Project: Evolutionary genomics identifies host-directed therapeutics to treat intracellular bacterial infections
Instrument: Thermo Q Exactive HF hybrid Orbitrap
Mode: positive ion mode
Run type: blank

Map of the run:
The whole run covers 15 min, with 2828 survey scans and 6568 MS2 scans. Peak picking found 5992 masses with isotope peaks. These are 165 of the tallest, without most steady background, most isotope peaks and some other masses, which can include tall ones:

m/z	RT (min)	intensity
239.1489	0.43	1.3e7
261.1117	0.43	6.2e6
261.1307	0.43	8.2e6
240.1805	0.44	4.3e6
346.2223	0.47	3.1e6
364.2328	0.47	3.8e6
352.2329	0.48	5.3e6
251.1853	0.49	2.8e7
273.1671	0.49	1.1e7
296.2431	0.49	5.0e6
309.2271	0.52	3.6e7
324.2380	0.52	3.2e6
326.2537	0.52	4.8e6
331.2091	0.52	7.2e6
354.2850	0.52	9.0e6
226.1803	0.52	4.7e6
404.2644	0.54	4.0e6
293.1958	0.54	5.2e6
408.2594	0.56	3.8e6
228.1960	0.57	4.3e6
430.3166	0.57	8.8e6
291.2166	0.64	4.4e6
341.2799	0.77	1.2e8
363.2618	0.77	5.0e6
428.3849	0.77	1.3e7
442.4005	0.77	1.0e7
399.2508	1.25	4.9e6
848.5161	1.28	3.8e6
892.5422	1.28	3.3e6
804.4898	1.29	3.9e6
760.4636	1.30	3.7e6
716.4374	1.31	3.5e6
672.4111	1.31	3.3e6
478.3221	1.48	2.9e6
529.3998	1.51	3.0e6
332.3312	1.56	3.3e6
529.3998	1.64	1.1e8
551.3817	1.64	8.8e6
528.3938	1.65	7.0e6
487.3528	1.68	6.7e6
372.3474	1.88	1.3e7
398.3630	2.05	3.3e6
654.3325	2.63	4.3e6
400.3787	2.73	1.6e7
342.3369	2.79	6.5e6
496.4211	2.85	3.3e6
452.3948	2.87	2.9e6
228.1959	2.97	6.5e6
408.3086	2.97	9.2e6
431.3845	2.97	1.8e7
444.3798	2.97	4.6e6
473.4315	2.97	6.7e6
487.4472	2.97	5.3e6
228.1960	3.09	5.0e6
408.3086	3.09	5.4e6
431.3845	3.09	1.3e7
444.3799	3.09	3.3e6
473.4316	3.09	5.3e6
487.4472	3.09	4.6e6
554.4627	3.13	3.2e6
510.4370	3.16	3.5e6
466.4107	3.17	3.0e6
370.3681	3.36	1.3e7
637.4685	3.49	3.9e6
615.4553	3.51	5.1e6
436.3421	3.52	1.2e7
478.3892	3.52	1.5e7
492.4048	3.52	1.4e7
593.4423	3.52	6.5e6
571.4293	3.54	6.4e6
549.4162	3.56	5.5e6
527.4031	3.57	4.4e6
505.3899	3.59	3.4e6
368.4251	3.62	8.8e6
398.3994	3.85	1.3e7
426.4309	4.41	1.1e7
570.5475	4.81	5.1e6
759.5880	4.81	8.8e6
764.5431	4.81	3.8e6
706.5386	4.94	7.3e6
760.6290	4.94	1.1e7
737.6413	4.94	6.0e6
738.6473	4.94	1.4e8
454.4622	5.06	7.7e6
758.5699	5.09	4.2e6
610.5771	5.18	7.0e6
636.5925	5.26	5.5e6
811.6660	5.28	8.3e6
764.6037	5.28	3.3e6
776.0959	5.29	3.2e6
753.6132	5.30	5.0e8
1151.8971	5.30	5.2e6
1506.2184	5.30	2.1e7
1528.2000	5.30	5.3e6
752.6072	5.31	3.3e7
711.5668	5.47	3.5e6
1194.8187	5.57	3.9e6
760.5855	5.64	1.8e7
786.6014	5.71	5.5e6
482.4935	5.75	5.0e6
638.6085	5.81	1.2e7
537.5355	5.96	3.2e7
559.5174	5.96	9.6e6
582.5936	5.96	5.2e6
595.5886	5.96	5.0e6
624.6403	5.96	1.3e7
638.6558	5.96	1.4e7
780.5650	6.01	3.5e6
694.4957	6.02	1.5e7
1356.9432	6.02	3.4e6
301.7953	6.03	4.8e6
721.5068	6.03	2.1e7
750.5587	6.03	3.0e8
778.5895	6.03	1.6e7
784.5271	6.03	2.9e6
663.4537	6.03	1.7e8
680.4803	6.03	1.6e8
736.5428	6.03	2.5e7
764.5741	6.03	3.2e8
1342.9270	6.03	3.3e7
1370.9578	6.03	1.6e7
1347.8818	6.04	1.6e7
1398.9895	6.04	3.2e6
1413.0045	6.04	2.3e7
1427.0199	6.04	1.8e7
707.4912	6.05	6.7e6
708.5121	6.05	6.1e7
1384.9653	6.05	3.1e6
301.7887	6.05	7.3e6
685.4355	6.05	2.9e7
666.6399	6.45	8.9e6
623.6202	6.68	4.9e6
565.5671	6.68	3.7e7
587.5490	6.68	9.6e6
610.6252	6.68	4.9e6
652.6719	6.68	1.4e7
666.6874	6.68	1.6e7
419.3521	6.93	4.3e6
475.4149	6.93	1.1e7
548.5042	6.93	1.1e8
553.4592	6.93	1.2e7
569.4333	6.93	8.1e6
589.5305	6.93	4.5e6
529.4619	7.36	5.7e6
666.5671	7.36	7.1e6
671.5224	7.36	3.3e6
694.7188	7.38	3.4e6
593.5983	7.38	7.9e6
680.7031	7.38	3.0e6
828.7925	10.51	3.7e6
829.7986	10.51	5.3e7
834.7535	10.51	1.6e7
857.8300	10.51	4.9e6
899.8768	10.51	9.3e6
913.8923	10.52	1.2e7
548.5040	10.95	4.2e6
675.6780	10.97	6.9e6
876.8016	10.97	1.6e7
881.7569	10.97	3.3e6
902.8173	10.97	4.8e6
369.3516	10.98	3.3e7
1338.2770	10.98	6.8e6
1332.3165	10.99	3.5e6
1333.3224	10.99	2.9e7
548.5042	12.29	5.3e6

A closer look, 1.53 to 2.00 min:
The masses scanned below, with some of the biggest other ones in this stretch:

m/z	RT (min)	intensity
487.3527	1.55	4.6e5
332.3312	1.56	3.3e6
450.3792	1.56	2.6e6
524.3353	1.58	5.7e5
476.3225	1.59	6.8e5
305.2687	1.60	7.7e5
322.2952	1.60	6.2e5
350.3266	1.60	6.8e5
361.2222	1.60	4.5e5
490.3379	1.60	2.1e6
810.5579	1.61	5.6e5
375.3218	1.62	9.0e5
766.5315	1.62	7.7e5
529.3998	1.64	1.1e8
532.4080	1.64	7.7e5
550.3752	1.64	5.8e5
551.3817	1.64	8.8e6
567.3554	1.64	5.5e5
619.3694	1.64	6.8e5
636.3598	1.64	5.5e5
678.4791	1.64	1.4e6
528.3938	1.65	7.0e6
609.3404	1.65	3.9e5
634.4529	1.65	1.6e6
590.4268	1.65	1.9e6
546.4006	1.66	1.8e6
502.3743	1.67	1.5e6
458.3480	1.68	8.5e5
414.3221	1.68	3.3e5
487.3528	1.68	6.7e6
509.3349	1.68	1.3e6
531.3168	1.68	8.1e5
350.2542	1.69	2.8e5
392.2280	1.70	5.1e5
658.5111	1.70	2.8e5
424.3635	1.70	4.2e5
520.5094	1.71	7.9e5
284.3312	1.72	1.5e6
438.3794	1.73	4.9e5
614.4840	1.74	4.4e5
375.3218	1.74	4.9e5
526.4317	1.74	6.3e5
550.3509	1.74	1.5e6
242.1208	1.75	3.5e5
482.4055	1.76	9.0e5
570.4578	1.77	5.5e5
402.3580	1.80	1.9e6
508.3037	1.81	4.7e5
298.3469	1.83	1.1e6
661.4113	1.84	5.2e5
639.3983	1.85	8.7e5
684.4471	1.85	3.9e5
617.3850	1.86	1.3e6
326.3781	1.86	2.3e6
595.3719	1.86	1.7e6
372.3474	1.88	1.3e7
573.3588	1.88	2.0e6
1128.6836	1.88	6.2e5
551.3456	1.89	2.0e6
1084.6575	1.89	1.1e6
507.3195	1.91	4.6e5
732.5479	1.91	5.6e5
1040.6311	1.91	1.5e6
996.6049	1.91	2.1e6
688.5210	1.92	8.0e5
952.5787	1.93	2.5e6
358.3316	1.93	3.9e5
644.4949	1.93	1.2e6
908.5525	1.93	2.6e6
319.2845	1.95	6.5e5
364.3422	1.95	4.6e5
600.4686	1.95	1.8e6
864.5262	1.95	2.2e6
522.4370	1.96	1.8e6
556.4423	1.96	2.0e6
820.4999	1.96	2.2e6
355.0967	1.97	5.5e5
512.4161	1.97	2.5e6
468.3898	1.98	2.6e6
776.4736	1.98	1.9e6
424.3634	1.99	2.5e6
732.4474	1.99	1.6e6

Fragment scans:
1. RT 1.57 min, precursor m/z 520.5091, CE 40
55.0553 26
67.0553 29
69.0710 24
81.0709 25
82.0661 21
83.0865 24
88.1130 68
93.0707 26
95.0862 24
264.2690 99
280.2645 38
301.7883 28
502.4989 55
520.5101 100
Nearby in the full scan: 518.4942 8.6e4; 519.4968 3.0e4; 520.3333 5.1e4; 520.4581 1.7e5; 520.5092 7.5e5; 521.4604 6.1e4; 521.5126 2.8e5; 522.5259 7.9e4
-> Cer 18:1;O2/16:0, C34H67NO3, [M+H-H2O]+; ceramide by its class-specific fragments.
Fragment ions:
- 55.0553 C4H7+
- 67.0553 C5H7+
- 69.0710 C5H9+
- 81.0709 C6H9+
- 82.0661 C5H8N+
- 83.0865 C6H11+
- 88.1130 C5H14N+
- 93.0707 C7H9+
- 95.0862 C7H11+
- 280.2645 C18H34NO+
- 520.5101 C34H66NO2+ (precursor)

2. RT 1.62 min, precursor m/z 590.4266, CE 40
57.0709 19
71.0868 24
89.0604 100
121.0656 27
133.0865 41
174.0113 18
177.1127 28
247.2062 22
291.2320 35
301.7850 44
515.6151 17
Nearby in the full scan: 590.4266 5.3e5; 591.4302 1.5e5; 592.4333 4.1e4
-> [M+NH4]+ of C31H56O9; a weak lead is CCCCCCCCCc1ccc(OCCOCCOCCOCCOCCOCCOCCOCCO)cc1 or something close to it. Likely class: Phenol ethers.
Fragment ions:
- 57.0709 C4H9+
- 71.0868 C5H11+
- 121.0656 C8H9O+
Structure candidates for C31H56O9 [M+NH4]+, most likely first:
- CCCCCCCCCc1ccc(OCCOCCOCCOCCOCCOCCOCCOCCO)cc1, p=42%
- CCCCCCC(C)(C)c1ccc(OCCOCCOCCOCCOCCOCCOCCOCCO)cc1, p=7%
- CCC(C)CCC(CC)c1ccc(OCCOCCOCCOCCOCCOCCOCCOCCO)cc1, p=3%
- none of these, p=48%

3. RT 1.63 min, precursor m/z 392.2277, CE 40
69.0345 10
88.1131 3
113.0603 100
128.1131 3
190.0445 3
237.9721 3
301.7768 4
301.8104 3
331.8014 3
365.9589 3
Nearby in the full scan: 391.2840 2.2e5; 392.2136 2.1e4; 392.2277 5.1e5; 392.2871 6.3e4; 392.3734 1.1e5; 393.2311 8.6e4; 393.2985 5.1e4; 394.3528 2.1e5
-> [M+NH4]+ of C18H30O8; a weak lead is C=C(C)C(=O)OCCOCCOCCOCCOCCOC(=O)C(=C)C or something close to it.
Fragment ions:
- 69.0345 C4H5O+
- 113.0603 C6H9O2+
Structure candidates for C18H30O8 [M+NH4]+, most likely first:
- C=C(C)C(=O)OCCOCCOCCOCCOCCOC(=O)C(=C)C, p=36%
- none of these, p=64%

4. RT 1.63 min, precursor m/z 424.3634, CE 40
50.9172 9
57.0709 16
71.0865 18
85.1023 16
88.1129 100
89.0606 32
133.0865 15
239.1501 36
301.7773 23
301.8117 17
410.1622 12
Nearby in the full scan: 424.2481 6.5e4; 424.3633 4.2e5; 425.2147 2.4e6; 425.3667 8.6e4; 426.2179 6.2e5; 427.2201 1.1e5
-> Ion formula probably C22H50NO6+. Likely class: Organooxygen compounds.
Fragment ions:
- 57.0709 C4H9+
- 71.0865 C5H11+
- 85.1023 C6H13+
- 239.1501 C10H23O6+

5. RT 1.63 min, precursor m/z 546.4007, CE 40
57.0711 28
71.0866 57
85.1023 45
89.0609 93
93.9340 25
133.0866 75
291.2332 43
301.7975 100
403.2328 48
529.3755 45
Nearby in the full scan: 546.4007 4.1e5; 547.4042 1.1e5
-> Ion C29H56NO8+, likely [M+NH4]+ of C29H52O8; structure open.
Fragment ions:
- 57.0711 C4H9+
- 71.0866 C5H11+
- 85.1023 C6H13+
- 291.2332 C19H31O2+
- 529.3755 C29H53O8+
Structure candidates for C29H52O8 [M+NH4]+, most likely first:
- CCCCCCCCCc1ccc(OCCOCCOCCOCCOCCOCCOCCO)cc1, p=46%
- none of these, p=54%

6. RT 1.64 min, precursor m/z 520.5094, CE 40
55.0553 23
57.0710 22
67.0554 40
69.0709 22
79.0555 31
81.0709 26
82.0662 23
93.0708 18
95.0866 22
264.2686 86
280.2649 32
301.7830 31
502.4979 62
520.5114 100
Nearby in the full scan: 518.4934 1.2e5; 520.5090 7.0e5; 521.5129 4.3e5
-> The ion is C34H66NO2+.
Fragment ions:
- 55.0553 C4H7+
- 57.0710 C4H9+
- 67.0554 C5H7+
- 69.0709 C5H9+
- 79.0555 C6H7+
- 81.0709 C6H9+
- 82.0662 C5H8N+
- 93.0708 C7H9+
- 95.0866 C7H11+
- 280.2649 C18H34NO+
- 520.5114 C34H66NO2+ (precursor)

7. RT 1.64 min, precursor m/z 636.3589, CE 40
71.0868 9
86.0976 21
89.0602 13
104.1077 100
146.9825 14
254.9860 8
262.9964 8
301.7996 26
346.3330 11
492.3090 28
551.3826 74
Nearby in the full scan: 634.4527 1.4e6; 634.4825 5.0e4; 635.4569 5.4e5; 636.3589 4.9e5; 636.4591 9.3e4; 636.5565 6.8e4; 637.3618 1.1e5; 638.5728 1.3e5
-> By mass alone: 104.1077 C5H14NO+, 89.0602 C4H9O2+. Commonly read as 104.1077 (choline), though other structures fit.

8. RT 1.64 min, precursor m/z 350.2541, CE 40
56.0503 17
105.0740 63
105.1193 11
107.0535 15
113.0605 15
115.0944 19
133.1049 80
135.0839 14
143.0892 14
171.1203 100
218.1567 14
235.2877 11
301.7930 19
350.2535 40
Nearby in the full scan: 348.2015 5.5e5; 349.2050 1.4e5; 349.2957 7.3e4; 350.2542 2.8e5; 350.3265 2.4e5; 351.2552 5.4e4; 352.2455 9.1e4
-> By mass alone: 113.0605 C6H9O2+, 56.0503 C3H6N+.

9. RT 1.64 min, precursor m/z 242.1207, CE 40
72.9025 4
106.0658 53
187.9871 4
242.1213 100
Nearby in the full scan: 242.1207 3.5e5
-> Ion formula probably C12H20NO2S+. Likely class: Benzene and substituted derivatives.
Fragment ions:
- 106.0658 C7H8N+
- 242.1213 C12H20NO2S+ (precursor)

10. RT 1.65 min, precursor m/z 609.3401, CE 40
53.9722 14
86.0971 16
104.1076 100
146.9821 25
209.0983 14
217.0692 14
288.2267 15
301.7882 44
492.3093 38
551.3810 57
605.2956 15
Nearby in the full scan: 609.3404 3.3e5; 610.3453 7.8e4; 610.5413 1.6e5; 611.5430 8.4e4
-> By mass alone: 104.1076 C5H14NO+, 86.0971 C5H12N+. Commonly read as 104.1076 (choline), 86.0971 (leucine or isoleucine immonium), though other structures fit.

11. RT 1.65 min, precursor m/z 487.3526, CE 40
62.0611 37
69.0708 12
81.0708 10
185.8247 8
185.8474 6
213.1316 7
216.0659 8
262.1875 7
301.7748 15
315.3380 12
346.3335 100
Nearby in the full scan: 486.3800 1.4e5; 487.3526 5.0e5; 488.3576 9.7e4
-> By mass alone: 81.0708 C6H9+, 69.0708 C5H9+.

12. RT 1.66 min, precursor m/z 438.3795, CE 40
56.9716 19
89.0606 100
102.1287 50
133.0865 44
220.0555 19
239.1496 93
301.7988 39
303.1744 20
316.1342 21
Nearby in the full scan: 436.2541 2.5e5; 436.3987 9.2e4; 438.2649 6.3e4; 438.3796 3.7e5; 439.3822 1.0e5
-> Ion formula probably C23H52NO6+. Likely class: Organooxygen compounds.
Fragment ions:
- 239.1496 C10H23O6+

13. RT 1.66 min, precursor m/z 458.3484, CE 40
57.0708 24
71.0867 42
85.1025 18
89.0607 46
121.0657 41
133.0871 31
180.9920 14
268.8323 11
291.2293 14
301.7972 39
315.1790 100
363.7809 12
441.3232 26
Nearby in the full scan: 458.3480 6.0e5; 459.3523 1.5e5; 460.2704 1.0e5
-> The ion is C25H48NO6+. Likely class: Benzene and substituted derivatives.
Fragment ions:
- 57.0708 C4H9+
- 71.0867 C5H11+
- 85.1025 C6H13+
- 121.0657 C8H9O+
- 441.3232 C25H45O6+

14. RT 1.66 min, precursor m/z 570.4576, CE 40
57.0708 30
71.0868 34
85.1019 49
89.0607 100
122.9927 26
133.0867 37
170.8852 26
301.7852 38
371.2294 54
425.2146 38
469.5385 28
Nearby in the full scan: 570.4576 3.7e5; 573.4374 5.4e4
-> Ion C29H64NO9+, likely [M+NH4]+ of C29H60O9; structure open. Likely class: Organooxygen compounds.
Fragment ions:
- 57.0708 C4H9+
- 71.0868 C5H11+
- 85.1019 C6H13+
- 89.0607 C4H9O2+
- 133.0867 C6H13O3+
- 371.2294 C16H35O9+

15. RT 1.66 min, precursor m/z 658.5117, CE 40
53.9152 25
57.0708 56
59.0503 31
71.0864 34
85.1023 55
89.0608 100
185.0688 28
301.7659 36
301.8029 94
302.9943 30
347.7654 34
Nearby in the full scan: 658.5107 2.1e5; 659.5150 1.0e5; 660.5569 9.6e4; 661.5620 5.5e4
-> The ion is C33H72NO11+. Likely class: Organooxygen compounds. A better scan would help confirm this.
Fragment ions:
- 57.0708 C4H9+
- 59.0503 C3H7O+
- 71.0864 C5H11+
- 85.1023 C6H13+
- 89.0608 C4H9O2+
- 185.0688 C8H11NO4+•

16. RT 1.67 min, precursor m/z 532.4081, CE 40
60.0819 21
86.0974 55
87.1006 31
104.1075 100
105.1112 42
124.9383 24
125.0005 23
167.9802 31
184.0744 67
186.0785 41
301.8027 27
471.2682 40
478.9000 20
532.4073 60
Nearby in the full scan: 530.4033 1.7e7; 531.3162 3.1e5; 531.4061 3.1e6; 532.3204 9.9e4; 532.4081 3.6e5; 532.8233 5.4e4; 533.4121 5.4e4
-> By mass alone: 104.1075 C5H14NO+, 86.0974 C5H12N+. Commonly read as 104.1075 (choline), though other structures fit.

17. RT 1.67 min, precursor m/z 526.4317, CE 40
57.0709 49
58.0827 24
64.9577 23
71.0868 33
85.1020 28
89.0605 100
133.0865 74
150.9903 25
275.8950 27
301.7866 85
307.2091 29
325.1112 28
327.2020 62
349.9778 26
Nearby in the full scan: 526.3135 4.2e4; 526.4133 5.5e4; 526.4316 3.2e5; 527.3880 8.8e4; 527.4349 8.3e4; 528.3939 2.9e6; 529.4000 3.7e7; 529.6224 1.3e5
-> [M+NH4]+ of C27H56O8; a weak lead is CCCCCCCCCCCCCOCCOCCOCCOCCOCCOCCOCCO or something close to it.

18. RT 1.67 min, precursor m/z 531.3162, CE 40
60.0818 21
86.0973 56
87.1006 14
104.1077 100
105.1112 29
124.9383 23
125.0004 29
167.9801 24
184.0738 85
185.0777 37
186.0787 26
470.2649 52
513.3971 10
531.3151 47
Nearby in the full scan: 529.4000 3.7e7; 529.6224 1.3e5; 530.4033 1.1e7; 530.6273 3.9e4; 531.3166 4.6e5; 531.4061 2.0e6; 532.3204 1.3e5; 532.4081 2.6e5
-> By mass alone: 104.1077 C5H14NO+, 86.0973 C5H12N+. Commonly read as 104.1077 (choline), though other structures fit. The spectrum may be mixed.

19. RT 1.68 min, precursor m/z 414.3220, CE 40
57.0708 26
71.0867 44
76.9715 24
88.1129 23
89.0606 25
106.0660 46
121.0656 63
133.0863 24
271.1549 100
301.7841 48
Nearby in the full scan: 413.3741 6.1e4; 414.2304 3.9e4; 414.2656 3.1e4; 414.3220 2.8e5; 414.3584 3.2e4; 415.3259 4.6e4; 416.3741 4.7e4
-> Ion formula probably C23H44NO5+.
Fragment ions:
- 57.0708 C4H9+
- 71.0867 C5H11+
- 121.0656 C8H9O+
- 271.1549 C14H23O5+

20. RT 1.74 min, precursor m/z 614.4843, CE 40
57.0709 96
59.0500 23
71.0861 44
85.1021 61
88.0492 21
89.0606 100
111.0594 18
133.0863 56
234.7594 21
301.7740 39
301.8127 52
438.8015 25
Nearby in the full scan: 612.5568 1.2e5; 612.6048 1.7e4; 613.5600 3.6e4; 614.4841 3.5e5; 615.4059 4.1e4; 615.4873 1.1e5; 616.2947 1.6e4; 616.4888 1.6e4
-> Likely CCCCCCCCCCCCCOCCOCCOCCOCCOCCOCCOCCOCCOCCO or a close isomer (C31H64O10, [M+NH4]+). Likely class: Organooxygen compounds.
Fragment ions:
- 57.0709 C4H9+
- 59.0500 C3H7O+
- 71.0861 C5H11+
- 85.1021 C6H13+
- 89.0606 C4H9O2+
- 133.0863 C6H13O3+

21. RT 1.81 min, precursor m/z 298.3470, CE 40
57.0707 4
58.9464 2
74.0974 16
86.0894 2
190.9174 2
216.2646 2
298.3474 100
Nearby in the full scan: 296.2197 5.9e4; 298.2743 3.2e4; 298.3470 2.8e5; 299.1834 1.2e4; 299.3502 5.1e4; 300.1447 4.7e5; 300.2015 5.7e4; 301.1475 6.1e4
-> The ion is C20H44N+. Likely class: Organonitrogen compounds.
Fragment ions:
- 57.0707 C4H9+
- 74.0974 C4H12N+
- 298.3474 C20H44N+ (precursor)

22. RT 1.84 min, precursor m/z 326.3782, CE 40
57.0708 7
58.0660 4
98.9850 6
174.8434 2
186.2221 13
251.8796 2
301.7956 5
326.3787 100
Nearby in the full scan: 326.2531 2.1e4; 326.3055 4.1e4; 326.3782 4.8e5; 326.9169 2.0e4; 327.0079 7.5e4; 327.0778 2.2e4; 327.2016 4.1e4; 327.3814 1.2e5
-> [M]+ of C22H48N: Didecyl-dimethylammonium, CCCCCCCCCC[N+](C)(C)CCCCCCCCCC, or an isomer much like it. Likely class: Organonitrogen compounds.
Fragment ions:
- 57.0708 C4H9+
- 58.0660 C3H8N+
- 186.2221 C12H28N+
- 326.3787 C22H48N+ (precursor)

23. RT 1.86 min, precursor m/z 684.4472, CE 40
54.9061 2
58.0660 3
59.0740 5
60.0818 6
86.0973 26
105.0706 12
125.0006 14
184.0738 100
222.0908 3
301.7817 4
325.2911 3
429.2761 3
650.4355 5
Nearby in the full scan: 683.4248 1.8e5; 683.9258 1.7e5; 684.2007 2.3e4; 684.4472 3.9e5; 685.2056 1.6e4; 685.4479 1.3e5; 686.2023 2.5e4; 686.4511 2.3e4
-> By mass alone: 105.0706 C8H9+, 86.0973 C5H12N+. Candidate ion formulas, none certain: C33H67NO11P+ 0.27; C35H67NNaO8S+ 0.22.

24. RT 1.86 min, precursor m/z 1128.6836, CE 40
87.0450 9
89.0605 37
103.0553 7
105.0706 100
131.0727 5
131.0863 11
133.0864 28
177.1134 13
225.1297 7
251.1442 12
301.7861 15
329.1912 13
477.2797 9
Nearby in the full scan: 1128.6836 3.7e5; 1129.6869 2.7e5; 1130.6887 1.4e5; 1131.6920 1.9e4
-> By mass alone: 133.0864 C6H13O3+, 131.0863 C10H11+, 105.0706 C8H9+, 103.0553 C8H7+, 89.0605 C4H9O2+, 87.0450 C4H7O2+. Commonly read as 133.0864 (polyethylene glycol unit), 89.0605 (polyethylene glycol unit), though other structures fit.

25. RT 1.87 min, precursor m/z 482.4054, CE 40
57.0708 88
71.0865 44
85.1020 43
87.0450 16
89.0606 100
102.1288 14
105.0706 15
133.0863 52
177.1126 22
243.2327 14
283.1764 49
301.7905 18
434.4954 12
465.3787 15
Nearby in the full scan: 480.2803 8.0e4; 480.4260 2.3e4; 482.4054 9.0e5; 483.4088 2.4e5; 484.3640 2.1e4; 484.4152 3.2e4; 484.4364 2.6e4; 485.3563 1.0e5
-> Ion C25H56NO7+, likely [M+NH4]+ of C25H52O7; structure open. Likely class: Organooxygen compounds.
Fragment ions:
- 57.0708 C4H9+
- 71.0865 C5H11+
- 85.1020 C6H13+
- 87.0450 C4H7O2+
- 105.0706 C8H9+
- 243.2327 C15H31O2+
- 283.1764 C12H27O7+

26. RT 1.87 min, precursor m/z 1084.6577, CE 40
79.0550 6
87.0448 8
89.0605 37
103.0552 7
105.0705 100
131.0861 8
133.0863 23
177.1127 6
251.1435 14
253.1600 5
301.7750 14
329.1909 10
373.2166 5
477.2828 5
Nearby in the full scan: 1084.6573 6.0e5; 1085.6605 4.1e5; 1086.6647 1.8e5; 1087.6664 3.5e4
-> Ion formula probably C52H100N3O16P2+. Another ion of the same compound would help confirm this.
Fragment ions:
- 79.0550 C6H7+
- 87.0448 C4H7O2+
- 89.0605 C4H9O2+
- 103.0552 C8H7+
- 105.0705 C8H9+
- 131.0861 C10H11+
- 133.0863 C6H13O3+
- 177.1127 C8H17O4+
- 251.1435 C16H17N3+•
- 373.2166 C19H34O5P+

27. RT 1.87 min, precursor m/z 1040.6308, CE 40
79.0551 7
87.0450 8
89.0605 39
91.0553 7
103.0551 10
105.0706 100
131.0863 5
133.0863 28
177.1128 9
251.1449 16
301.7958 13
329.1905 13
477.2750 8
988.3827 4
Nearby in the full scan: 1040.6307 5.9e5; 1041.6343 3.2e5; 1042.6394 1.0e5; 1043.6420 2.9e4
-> By mass alone: 133.0863 C6H13O3+, 105.0706 C8H9+, 103.0551 C8H7+, 91.0553 C7H7+, 89.0605 C4H9O2+, 87.0450 C4H7O2+, 79.0551 C6H7+. Commonly read as 133.0863 (polyethylene glycol unit), 89.0605 (polyethylene glycol unit), though other structures fit.

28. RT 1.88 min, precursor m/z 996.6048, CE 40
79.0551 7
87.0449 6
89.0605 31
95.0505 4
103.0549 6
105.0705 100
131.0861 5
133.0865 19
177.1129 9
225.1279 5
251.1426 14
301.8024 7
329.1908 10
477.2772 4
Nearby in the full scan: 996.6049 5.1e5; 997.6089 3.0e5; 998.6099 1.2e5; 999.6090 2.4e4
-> By mass alone: 133.0865 C6H13O3+, 105.0705 C8H9+, 103.0549 C8H7+, 89.0605 C4H9O2+, 87.0449 C4H7O2+, 79.0551 C6H7+. Commonly read as 133.0865 (polyethylene glycol unit), 89.0605 (polyethylene glycol unit), though other structures fit.

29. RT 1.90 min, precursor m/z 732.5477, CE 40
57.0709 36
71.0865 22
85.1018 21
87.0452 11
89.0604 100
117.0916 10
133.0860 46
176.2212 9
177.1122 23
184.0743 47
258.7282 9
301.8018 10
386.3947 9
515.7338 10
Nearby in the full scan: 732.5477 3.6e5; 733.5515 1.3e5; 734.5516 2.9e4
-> By mass alone: 117.0916 C6H13O2+, 89.0604 C4H9O2+, 85.1018 C6H13+, 71.0865 C5H11+. Commonly read as 89.0604 (polyethylene glycol unit), though other structures fit.

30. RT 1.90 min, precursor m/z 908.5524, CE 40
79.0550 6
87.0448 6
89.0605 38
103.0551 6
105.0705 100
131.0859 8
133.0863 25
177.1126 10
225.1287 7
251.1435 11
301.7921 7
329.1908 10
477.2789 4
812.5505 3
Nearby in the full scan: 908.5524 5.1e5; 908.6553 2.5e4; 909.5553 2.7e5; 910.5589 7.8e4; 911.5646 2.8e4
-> By mass alone: 133.0863 C6H13O3+, 131.0859 C10H11+, 105.0705 C8H9+, 103.0551 C8H7+, 89.0605 C4H9O2+, 87.0448 C4H7O2+, 79.0550 C6H7+. Commonly read as 133.0863 (polyethylene glycol unit), 89.0605 (polyethylene glycol unit), though other structures fit.

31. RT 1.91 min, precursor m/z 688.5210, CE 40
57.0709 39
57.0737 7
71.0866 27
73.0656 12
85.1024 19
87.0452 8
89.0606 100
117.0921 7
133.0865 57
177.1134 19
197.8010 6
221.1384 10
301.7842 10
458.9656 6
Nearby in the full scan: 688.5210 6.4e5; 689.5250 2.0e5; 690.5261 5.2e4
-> [M+NH4]+ of C34H70O12; a weak lead is CCCCCCCCCCCCOCCOCCOCCOCCOCCOCCOCCOCCOCCOCCOCCO or something close to it. Likely class: Organooxygen compounds.
Fragment ions:
- 57.0709 C4H9+
- 71.0866 C5H11+
- 73.0656 C4H9O+
- 85.1024 C6H13+
- 87.0452 C4H7O2+
- 89.0606 C4H9O2+
- 117.0921 C6H13O2+
- 133.0865 C6H13O3+
- 177.1134 C8H17O4+

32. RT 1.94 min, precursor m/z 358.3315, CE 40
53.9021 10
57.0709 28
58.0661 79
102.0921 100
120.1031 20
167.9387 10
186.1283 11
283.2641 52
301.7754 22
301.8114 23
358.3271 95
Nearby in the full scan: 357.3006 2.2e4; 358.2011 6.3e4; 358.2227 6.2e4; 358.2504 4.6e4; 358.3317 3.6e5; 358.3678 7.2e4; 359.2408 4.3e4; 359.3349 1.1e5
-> By mass alone: 120.1031 C5H14NO2+, 102.0921 C5H12NO+.

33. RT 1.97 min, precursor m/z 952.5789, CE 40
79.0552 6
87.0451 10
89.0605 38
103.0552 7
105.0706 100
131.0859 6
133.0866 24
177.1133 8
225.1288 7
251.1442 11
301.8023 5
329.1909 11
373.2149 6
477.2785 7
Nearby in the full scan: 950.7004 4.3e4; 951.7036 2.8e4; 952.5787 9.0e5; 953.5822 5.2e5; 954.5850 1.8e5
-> By mass alone: 133.0866 C6H13O3+, 131.0859 C10H11+, 105.0706 C8H9+, 103.0552 C8H7+, 89.0605 C4H9O2+, 87.0451 C4H7O2+, 79.0552 C6H7+. Commonly read as 133.0866 (polyethylene glycol unit), 89.0605 (polyethylene glycol unit), though other structures fit.

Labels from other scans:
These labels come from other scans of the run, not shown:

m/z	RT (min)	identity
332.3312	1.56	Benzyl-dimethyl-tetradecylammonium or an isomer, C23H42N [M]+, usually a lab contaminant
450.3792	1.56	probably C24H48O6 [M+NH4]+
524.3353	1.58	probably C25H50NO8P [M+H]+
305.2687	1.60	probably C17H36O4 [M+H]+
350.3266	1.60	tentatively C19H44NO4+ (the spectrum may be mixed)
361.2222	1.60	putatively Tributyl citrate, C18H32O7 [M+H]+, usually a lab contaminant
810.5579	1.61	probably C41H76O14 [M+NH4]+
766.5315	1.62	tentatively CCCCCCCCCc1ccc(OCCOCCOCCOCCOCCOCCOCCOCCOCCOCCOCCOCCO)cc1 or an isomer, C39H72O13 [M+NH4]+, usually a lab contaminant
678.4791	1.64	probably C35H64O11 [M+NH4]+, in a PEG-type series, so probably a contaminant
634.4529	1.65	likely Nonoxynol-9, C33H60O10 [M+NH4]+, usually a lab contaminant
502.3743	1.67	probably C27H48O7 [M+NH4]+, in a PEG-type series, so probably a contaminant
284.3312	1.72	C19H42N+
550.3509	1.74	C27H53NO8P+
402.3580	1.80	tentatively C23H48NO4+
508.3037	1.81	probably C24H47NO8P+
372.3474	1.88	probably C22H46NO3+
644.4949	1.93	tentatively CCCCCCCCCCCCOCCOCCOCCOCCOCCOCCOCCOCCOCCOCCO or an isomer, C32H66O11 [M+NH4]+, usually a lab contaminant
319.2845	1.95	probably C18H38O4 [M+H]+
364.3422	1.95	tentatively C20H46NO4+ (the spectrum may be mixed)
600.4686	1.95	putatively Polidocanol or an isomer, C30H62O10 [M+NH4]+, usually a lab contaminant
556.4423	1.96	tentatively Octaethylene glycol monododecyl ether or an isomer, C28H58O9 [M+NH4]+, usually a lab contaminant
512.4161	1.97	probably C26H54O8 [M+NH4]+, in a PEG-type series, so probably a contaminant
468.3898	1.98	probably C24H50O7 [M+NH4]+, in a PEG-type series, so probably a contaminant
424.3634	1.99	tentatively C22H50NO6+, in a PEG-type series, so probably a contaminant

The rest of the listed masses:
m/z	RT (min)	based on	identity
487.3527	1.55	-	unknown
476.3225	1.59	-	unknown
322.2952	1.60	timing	probably [M+NH4]+ of the molecule that gives 305.2687 (C17H36O4)
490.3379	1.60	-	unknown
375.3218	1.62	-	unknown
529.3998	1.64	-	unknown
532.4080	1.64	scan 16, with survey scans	probably an isotope peak of 529.3998
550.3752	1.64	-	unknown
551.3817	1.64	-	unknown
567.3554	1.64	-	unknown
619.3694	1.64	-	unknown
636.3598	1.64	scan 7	unknown
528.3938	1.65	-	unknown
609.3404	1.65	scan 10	unknown
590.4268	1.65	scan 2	tentatively CCCCCCCCCc1ccc(OCCOCCOCCOCCOCCOCCOCCOCCO)cc1 or an isomer, C31H56O9 [M+NH4]+, usually a lab contaminant
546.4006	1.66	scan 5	probably C29H52O8 [M+NH4]+, in a PEG-type series, so probably a contaminant
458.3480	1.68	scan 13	C25H48NO6+, in a PEG-type series, so probably a contaminant
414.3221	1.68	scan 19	tentatively C23H44NO5+, in a PEG-type series, so probably a contaminant
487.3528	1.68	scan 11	unknown
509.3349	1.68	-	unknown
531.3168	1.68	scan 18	unknown
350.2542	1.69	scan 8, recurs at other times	unknown (perhaps background, or a peak's tail)
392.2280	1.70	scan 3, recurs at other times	tentatively C=C(C)C(=O)OCCOCCOCCOCCOCCOC(=O)C(=C)C or an isomer, C18H30O8 [M+NH4]+, usually a lab contaminant (perhaps background, or a peak's tail)
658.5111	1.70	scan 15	probably C33H72NO11+
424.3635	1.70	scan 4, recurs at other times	tentatively C22H50NO6+ (perhaps background, or a peak's tail)
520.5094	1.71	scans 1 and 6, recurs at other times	Cer 18:1;O2/16:0, C34H67NO3 [M+H-H2O]+ (perhaps background, or a peak's tail)
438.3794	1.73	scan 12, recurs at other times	tentatively C23H52NO6+ (perhaps background, or a peak's tail)
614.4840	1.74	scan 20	likely CCCCCCCCCCCCCOCCOCCOCCOCCOCCOCCOCCOCCOCCO or an isomer, C31H64O10 [M+NH4]+, usually a lab contaminant
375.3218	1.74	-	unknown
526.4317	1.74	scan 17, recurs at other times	tentatively CCCCCCCCCCCCCOCCOCCOCCOCCOCCOCCOCCO or an isomer, C27H56O8 [M+NH4]+, usually a lab contaminant (perhaps background, or a peak's tail)
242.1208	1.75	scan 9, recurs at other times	tentatively C12H20NO2S+ (perhaps background, or a peak's tail)
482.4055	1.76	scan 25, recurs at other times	probably C25H52O7 [M+NH4]+ (perhaps background, or a peak's tail)
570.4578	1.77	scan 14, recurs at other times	probably C29H60O9 [M+NH4]+ (perhaps background, or a peak's tail)
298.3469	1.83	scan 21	C20H44N+
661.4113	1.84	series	probably an ethoxylated polymer, in a series 44.026 Da apart in neutral mass
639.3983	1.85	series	probably an ethoxylated polymer, in a series 44.026 Da apart in neutral mass
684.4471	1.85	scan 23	unknown
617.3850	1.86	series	probably an ethoxylated polymer, in a series 44.026 Da apart in neutral mass
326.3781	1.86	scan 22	Didecyl-dimethylammonium or an isomer, C22H48N [M]+, usually a lab contaminant
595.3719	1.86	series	probably an ethoxylated polymer, in a series 44.026 Da apart in neutral mass
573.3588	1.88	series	probably an ethoxylated polymer, in a series 44.026 Da apart in neutral mass
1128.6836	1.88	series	probably an ethoxylated polymer, in a series 44.026 Da apart in neutral mass
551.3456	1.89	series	probably an ethoxylated polymer, in a series 44.026 Da apart in neutral mass
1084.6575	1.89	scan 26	tentatively C52H100N3O16P2+
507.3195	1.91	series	probably an ethoxylated polymer, in a series 44.026 Da apart in neutral mass
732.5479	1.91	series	probably an ethoxylated polymer, in a series 44.026 Da apart in neutral mass
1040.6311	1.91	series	probably an ethoxylated polymer, in a series 44.026 Da apart in neutral mass
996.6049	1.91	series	probably an ethoxylated polymer, in a series 44.026 Da apart in neutral mass
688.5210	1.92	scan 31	tentatively CCCCCCCCCCCCOCCOCCOCCOCCOCCOCCOCCOCCOCCOCCOCCO or an isomer, C34H70O12 [M+NH4]+, usually a lab contaminant
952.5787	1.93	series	probably an ethoxylated polymer, in a series 44.026 Da apart in neutral mass
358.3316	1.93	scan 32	unknown
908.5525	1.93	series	probably an ethoxylated polymer, in a series 44.026 Da apart in neutral mass
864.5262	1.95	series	probably an ethoxylated polymer, in a series 44.026 Da apart in neutral mass
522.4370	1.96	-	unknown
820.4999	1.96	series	probably an ethoxylated polymer, in a series 44.026 Da apart in neutral mass
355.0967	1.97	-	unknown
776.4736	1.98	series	probably an ethoxylated polymer, in a series 44.026 Da apart in neutral mass
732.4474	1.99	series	probably an ethoxylated polymer, in a series 44.026 Da apart in neutral mass

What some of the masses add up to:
- At 1.60 min, 2 masses probably come from one molecule, C17H36O4: 305.2687 [M+H]+ and 322.2952 [M+NH4]+.